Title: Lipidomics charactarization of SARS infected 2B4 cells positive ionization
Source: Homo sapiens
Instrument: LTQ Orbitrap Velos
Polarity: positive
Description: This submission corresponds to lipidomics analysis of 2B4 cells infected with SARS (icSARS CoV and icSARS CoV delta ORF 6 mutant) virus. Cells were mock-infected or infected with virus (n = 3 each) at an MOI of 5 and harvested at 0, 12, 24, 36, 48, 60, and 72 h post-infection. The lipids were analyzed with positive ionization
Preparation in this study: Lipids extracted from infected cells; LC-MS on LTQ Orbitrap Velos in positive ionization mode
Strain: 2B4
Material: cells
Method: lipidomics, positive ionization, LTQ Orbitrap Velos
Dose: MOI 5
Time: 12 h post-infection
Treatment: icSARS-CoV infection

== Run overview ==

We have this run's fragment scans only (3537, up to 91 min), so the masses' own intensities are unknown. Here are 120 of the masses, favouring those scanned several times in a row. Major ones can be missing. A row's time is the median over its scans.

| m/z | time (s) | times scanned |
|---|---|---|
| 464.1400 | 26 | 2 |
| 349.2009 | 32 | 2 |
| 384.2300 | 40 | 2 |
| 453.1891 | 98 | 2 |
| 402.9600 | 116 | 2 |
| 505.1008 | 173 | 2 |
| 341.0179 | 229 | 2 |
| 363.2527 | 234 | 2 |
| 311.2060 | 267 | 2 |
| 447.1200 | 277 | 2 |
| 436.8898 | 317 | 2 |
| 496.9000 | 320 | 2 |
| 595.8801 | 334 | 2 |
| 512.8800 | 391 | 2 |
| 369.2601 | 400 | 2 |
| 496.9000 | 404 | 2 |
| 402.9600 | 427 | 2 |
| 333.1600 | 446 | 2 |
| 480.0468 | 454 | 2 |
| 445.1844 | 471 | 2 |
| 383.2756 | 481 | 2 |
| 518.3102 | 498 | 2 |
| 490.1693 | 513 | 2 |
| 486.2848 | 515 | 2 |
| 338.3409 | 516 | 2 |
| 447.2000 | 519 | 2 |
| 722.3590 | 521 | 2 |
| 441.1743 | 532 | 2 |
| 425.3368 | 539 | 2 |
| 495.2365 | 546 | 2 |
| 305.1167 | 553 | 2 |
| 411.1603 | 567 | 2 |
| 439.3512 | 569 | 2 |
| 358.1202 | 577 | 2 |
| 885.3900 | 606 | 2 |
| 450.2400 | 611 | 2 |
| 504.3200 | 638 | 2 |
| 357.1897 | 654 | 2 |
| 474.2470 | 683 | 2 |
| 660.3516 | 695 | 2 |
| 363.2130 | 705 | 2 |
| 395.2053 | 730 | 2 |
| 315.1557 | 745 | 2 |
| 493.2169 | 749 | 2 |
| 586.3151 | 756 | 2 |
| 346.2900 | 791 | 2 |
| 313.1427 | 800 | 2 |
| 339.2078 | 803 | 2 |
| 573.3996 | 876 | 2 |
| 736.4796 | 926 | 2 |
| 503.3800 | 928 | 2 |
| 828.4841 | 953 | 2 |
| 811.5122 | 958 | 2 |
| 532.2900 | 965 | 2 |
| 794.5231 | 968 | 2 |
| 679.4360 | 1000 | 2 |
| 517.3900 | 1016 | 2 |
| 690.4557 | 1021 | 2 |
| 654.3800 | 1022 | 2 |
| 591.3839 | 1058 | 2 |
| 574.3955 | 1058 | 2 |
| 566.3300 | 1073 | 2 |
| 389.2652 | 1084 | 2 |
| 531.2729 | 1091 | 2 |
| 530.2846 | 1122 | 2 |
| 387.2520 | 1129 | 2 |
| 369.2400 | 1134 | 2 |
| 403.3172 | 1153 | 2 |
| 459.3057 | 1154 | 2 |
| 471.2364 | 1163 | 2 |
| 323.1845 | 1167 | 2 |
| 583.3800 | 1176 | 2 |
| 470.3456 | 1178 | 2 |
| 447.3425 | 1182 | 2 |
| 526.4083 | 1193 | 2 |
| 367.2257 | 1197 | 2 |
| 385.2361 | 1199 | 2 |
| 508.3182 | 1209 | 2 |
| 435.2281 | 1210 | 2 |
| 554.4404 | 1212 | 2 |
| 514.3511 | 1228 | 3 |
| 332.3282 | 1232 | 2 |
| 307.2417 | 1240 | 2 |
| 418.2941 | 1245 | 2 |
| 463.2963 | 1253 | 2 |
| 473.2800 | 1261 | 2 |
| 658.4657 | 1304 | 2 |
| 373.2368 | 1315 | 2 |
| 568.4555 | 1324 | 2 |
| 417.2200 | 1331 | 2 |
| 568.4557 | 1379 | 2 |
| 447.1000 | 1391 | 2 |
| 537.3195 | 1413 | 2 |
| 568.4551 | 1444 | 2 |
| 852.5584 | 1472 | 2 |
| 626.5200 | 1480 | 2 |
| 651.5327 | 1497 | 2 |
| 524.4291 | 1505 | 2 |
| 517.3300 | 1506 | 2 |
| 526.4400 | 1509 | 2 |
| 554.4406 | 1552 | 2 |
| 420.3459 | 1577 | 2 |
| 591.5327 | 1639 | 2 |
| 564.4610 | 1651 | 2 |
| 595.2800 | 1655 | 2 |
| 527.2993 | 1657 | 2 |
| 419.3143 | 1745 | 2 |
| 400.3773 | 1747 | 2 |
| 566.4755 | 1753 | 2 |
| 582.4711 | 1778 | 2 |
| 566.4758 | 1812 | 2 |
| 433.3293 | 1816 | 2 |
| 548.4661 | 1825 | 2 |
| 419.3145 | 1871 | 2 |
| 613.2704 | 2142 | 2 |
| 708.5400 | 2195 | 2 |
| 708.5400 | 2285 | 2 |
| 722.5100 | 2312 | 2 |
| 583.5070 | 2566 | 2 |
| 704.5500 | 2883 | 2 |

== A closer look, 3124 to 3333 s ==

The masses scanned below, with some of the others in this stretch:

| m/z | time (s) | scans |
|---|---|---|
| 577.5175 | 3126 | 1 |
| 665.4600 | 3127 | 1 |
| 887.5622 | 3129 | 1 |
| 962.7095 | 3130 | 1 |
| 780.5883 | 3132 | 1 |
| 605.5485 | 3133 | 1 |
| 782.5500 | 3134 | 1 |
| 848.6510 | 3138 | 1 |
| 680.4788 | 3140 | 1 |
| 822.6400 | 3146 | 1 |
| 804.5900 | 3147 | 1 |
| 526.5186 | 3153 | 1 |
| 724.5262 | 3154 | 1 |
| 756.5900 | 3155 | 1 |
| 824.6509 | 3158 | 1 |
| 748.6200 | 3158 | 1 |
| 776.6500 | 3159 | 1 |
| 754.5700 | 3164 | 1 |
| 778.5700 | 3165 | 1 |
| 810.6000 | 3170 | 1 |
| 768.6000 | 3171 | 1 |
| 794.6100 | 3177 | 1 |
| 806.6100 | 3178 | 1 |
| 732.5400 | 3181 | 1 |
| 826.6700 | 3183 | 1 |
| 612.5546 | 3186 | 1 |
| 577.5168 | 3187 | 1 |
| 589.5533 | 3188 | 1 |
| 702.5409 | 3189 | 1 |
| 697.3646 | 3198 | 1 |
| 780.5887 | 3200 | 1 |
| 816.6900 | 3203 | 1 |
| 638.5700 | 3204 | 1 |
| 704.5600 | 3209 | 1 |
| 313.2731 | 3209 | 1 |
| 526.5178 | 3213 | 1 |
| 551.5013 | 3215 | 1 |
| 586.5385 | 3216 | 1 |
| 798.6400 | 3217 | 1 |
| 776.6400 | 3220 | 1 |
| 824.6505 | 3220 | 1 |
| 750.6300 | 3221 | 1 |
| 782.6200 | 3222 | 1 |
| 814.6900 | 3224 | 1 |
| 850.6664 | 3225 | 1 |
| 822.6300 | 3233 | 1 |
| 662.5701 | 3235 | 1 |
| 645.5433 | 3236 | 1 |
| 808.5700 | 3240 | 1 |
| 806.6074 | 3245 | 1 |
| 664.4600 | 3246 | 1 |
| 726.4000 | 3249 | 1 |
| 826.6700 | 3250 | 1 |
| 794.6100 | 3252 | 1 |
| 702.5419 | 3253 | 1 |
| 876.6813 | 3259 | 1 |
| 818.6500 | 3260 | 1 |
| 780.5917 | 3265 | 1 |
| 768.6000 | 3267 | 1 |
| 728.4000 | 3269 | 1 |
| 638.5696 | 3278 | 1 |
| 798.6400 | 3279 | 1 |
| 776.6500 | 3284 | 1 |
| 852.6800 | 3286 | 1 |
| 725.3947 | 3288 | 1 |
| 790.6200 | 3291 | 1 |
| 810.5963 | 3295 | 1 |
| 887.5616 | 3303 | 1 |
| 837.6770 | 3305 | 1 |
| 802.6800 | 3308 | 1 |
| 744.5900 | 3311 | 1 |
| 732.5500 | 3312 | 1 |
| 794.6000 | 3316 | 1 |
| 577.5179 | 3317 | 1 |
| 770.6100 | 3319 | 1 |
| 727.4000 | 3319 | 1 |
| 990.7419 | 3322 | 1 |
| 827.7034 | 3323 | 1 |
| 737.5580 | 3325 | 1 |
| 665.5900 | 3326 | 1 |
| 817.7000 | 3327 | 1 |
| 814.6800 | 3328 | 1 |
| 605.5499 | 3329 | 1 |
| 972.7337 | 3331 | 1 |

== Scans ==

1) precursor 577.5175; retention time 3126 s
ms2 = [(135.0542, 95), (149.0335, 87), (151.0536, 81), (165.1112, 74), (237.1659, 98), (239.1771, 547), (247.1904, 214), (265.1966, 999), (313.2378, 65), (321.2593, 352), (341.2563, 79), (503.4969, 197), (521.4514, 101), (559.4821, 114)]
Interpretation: Composition C37H69O4+; not identified further. A better scan would help confirm this.

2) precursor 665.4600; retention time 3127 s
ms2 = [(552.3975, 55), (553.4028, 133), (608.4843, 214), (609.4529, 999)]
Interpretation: Tentative composition C42H64O4P+. What was isolated is the M+2 isotope of that ion.

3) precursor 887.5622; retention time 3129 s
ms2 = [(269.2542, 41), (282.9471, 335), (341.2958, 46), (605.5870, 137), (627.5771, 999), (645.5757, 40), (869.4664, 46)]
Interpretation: Composition C45H85NaO13P+; not identified further. A better scan would help confirm this.

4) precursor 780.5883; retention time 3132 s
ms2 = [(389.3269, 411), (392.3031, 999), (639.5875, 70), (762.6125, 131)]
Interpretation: Composition C45H83NO7P+; not identified further. Likely class: Glycerophospholipids.

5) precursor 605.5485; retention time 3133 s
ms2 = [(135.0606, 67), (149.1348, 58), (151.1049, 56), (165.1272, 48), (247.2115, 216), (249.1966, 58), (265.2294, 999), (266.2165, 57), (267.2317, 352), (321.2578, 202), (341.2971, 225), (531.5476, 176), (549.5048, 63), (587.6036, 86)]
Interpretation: Tentative composition C39H73O4+.

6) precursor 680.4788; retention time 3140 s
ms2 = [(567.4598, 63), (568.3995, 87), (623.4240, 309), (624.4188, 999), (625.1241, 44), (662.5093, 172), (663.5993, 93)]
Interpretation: Formula candidates: C42H67NO4P+ 0.19. Neutral losses: C4H8 to 624.4188.

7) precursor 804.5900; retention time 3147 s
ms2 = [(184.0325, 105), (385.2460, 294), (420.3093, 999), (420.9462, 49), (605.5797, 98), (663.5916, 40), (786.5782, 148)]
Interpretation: Tentative composition C47H83NO7P+. Likely class: Glycerophospholipids. A better scan would help confirm this.
Peaks: m/z 786.5782 C47H81NO6P+ (loss of H2O); m/z 420.3093 C25H42NO4+

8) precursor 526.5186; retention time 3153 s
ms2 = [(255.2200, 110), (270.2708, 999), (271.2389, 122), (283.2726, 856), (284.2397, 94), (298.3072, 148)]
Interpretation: Tentative composition C33H68NO3+. A better scan would help confirm this.

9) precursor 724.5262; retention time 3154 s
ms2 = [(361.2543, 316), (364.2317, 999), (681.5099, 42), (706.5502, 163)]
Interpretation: Tentative composition C41H75NO7P+. A better scan would help confirm this.

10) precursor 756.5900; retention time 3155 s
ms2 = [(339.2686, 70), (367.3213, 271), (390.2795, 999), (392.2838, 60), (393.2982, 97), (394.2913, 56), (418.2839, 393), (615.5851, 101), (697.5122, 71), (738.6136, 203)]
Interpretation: C43H83NO7P+; most likely C43H82NO7P as [M+H]+. No structure assigned. Likely class: Glycerophospholipids.
Peaks: m/z 697.5122 C40H74O7P+ (loss of C3H9N); m/z 615.5851 C38H80O3P+; m/z 393.2982 C24H41O4+; m/z 390.2795 C27H36NO+; m/z 367.3213 C23H43O3+; m/z 339.2686 C24H35O+

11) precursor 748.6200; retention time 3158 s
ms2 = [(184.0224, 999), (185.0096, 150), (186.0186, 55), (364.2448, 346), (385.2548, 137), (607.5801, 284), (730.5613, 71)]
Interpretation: Tentative composition C42H87NO7P+. A better scan would help confirm this.

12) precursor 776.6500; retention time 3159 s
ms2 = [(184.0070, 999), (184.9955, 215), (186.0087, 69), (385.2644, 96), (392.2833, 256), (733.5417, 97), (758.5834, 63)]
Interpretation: Tentative composition C44H91NO7P+. A better scan would help confirm this.

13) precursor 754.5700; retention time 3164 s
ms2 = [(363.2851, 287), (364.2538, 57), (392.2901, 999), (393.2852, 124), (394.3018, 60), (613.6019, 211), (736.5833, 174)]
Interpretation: Tentative composition C43H81NO7P+. Likely class: Glycerophospholipids.
Peaks: m/z 392.2901 C20H43NO4P+

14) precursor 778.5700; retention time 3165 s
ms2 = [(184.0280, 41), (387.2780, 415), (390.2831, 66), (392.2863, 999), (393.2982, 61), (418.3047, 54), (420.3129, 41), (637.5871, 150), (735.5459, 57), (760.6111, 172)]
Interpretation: Tentative composition C45H81NO7P+.

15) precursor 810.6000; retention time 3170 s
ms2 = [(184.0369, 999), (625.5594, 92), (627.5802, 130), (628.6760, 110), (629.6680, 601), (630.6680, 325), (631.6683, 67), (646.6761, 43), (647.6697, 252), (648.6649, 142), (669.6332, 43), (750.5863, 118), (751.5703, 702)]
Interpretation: Tentative composition C46H85NO8P+.

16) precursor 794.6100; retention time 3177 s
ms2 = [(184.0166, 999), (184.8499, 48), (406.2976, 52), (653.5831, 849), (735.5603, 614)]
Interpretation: Tentative composition C46H85NO7P+. A better scan would help confirm this.
Peaks: m/z 653.5831 C44H77O3+; m/z 184.0166 C7H7NO3P+

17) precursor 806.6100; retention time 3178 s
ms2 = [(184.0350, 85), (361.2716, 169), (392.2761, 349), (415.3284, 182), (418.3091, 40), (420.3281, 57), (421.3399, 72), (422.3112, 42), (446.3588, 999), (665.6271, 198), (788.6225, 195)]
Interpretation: Tentative composition C47H85NO7P+. A better scan would help confirm this.

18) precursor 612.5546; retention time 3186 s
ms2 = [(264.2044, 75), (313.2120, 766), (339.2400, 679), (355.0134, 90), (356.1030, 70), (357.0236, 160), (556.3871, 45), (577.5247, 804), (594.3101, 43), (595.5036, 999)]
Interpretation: Tentative composition C37H74NO5+. Much of the strong signal is not assigned to this ion.

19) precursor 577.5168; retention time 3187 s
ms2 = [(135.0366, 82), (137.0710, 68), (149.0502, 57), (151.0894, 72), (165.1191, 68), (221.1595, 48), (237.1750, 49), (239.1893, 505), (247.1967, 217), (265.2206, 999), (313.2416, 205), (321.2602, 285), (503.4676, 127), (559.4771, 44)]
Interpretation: Tentative composition C37H69O4+. A better scan would help confirm this. Much of the strong signal is not assigned to this ion.

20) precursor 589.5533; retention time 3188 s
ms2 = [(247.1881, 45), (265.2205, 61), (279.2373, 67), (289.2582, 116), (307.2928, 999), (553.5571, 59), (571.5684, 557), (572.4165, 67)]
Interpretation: Composition C39H73O3+; not identified further. A better scan would help confirm this. Much of the strong signal is not assigned to this ion.

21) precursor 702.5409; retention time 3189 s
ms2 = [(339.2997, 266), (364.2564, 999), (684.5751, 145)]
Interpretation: Composition C39H77NO7P+; not identified further. A better scan would help confirm this. Much of the strong signal is not assigned to this ion.

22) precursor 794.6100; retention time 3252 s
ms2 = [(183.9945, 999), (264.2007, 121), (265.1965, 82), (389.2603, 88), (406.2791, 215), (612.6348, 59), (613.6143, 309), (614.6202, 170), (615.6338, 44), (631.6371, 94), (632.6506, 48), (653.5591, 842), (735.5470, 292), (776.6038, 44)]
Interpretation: Tentative composition C46H85NO7P+. A better scan would help confirm this.
Peaks: m/z 653.5591 C40H78O4P+; m/z 631.6371 C43H83O2+; m/z 614.6202 C42H80NO+; m/z 613.6143 C39H81O4+; m/z 265.1965 C20H25+

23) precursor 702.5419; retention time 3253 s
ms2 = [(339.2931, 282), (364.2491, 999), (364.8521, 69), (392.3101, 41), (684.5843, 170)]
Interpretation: Formula candidates: C39H77NO7P+ 0.28.

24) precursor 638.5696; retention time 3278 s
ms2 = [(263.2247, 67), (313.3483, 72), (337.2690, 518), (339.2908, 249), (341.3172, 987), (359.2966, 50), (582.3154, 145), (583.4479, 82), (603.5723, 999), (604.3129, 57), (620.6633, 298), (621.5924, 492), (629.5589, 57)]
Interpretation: Tentative composition C39H76NO5+. Much of the strong signal is not assigned to this ion.

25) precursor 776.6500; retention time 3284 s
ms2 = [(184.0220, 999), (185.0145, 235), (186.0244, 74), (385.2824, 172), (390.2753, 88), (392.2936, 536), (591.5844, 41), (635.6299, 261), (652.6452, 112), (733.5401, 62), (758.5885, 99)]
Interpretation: Tentative composition C44H91NO7P+. A better scan would help confirm this.

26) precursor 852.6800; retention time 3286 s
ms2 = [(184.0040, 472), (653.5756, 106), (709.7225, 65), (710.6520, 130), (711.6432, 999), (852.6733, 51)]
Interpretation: C50H95NO7P+; most likely C50H94NO7P as [M+H]+. No structure assigned. A better scan would help confirm this.
Peaks: m/z 852.6733 precursor; m/z 710.6520 C44H89NO3P+; m/z 653.5756 C43H75NO3+•

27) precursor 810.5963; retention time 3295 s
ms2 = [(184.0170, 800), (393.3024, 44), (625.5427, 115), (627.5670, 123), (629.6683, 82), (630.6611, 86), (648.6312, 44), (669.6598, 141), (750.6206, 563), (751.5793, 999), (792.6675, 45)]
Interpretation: Tentative composition C46H85NO8P+.

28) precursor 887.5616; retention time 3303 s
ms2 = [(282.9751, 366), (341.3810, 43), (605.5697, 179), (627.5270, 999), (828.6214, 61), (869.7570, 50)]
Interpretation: Tentatively the lipid PI 38:4 (C47H83O13P, [M+H]+). A better scan would help confirm this.

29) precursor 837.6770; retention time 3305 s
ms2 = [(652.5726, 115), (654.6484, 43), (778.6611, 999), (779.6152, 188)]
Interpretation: Tentatively the lipid SM 42:1;O2 (C47H95N2O6P, [M+Na]+). A better scan would help confirm this.
Peaks: m/z 654.6484 C43H85NNaO+; m/z 652.5726 C38H80NNaO3P+

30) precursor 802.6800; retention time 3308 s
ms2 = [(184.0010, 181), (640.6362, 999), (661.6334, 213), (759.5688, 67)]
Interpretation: Tentatively the lipid HexCer 40:0;O3 (C46H91NO9, [M+H]+). A better scan would help confirm this.
Peaks: m/z 640.6362 C44H82NO+; m/z 184.0010 C7H4O6+•

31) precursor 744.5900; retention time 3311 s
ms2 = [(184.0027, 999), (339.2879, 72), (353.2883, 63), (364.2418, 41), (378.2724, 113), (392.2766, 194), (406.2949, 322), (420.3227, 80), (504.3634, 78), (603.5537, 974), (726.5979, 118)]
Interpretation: Tentative composition C42H83NO7P+. A better scan would help confirm this.

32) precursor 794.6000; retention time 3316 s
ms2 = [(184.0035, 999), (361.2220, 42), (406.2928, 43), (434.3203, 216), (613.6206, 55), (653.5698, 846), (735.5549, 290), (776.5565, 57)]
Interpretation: Tentative composition C46H85NO7P+. Likely class: Glycerophospholipids.
Peaks: m/z 735.5549 C43H78NO6P+•; m/z 406.2928 C24H40NO4+

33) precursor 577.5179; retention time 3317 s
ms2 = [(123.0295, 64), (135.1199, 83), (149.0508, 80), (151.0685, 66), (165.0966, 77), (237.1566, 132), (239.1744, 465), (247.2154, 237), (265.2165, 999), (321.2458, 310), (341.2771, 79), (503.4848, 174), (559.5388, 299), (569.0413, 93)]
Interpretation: Composition C37H69O4+; not identified further. A better scan would help confirm this.

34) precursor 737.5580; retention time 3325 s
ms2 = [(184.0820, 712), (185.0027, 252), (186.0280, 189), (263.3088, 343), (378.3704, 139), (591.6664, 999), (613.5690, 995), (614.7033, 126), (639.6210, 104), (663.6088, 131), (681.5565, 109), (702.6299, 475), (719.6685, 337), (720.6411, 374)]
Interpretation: Tentative composition C42H78N2O6P+. A better scan would help confirm this.

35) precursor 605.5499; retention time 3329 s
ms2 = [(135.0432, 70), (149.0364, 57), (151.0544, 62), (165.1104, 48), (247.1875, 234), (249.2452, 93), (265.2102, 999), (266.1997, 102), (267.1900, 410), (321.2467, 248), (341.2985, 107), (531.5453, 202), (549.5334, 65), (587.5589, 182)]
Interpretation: Tentative composition C39H73O4+. A better scan would help confirm this.

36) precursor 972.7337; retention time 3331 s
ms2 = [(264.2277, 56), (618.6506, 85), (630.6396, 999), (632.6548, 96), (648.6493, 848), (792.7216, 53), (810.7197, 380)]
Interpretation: Composition C54H102NO13+; not identified further. A better scan would help confirm this.

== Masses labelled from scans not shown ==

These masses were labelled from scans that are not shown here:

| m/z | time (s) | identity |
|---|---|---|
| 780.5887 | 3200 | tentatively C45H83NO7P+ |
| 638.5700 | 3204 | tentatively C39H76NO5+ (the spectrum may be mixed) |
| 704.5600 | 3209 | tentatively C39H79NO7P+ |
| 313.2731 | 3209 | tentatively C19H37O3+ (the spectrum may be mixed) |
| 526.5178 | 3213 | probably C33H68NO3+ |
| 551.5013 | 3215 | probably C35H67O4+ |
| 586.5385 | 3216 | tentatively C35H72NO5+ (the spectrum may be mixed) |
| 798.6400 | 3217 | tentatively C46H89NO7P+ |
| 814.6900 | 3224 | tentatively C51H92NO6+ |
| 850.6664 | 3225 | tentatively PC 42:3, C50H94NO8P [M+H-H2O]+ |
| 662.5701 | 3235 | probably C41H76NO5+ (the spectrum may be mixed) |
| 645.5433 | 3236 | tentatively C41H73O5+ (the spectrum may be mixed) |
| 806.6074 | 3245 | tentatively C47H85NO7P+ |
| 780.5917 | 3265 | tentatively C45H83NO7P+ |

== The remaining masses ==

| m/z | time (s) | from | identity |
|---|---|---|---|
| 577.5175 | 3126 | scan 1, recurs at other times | probably C37H69O4+ (perhaps background, or a peak's tail) |
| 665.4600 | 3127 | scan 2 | perhaps an isotope peak of C42H64O4P+ |
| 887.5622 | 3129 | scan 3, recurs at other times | probably C45H85NaO13P+ (perhaps background, or a peak's tail) |
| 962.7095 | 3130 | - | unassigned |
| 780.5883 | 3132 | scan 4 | C45H83NO7P+ |
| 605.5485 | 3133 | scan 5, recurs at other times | tentatively C39H73O4+ (perhaps background, or a peak's tail) |
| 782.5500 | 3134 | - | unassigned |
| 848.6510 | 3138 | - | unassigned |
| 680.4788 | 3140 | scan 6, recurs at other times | unassigned (perhaps background, or a peak's tail) |
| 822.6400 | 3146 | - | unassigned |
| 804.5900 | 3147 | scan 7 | tentatively C47H83NO7P+ |
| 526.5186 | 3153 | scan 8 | tentatively C33H68NO3+ |
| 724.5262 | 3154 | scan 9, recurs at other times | tentatively C41H75NO7P+ (perhaps background, or a peak's tail) |
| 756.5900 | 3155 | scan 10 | probably C43H82NO7P [M+H]+ |
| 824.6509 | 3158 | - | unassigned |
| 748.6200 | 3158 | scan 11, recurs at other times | tentatively C42H87NO7P+ (perhaps background, or a peak's tail) |
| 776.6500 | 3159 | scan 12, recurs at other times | tentatively C44H91NO7P+ (perhaps background, or a peak's tail) |
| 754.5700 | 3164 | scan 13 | tentatively C43H81NO7P+ |
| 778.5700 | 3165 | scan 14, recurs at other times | tentatively C45H81NO7P+ (perhaps background, or a peak's tail) |
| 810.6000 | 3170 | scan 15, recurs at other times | tentatively C46H85NO8P+ (perhaps background, or a peak's tail) |
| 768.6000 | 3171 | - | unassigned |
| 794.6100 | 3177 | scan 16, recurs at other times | tentatively C46H85NO7P+ (perhaps background, or a peak's tail) |
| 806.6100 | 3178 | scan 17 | tentatively C47H85NO7P+ |
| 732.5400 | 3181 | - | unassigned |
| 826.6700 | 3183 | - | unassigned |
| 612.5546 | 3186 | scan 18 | tentatively C37H74NO5+ (the spectrum may be mixed) |
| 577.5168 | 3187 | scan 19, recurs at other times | tentatively C37H69O4+ (the spectrum may be mixed) (perhaps background, or a peak's tail) |
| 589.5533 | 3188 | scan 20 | probably C39H73O3+ (the spectrum may be mixed) |
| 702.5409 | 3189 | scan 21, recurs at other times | probably C39H77NO7P+ (the spectrum may be mixed) (perhaps background, or a peak's tail) |
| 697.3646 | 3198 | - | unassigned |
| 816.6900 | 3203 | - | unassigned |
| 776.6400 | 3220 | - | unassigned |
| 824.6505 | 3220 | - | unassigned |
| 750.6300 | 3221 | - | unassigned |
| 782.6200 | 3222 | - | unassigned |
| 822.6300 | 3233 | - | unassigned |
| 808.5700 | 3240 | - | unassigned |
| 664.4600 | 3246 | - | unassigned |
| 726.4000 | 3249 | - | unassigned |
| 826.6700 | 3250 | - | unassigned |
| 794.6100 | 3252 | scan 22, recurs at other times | tentatively C46H85NO7P+ (perhaps background, or a peak's tail) |
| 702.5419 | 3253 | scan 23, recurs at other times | unassigned (perhaps background, or a peak's tail) |
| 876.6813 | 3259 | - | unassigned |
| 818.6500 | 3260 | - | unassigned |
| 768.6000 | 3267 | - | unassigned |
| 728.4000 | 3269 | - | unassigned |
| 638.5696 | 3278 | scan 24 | tentatively C39H76NO5+ (the spectrum may be mixed) |
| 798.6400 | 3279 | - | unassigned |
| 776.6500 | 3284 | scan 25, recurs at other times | tentatively C44H91NO7P+ (perhaps background, or a peak's tail) |
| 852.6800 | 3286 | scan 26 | probably C50H94NO7P [M+H]+ |
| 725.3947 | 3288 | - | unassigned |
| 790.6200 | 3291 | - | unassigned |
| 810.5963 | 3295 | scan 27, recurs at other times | tentatively C46H85NO8P+ (perhaps background, or a peak's tail) |
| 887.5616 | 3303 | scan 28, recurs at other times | tentatively PI 38:4, C47H83O13P [M+H]+ (perhaps background, or a peak's tail) |
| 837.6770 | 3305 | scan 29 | tentatively SM 42:1;O2, C47H95N2O6P [M+Na]+ |
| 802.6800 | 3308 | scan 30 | tentatively HexCer 40:0;O3, C46H91NO9 [M+H]+ |
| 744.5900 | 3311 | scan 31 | tentatively C42H83NO7P+ |
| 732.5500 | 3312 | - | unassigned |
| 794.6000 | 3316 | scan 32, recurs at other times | tentatively C46H85NO7P+ (perhaps background, or a peak's tail) |
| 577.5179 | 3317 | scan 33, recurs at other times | probably C37H69O4+ (perhaps background, or a peak's tail) |
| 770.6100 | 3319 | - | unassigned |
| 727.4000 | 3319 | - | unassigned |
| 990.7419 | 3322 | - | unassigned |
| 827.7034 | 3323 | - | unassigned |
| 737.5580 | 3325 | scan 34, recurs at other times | tentatively C42H78N2O6P+ (perhaps background, or a peak's tail) |
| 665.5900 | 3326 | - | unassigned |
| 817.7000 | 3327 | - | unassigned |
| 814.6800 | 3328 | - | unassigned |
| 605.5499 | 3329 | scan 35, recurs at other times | tentatively C39H73O4+ (perhaps background, or a peak's tail) |
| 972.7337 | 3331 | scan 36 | probably C54H102NO13+ |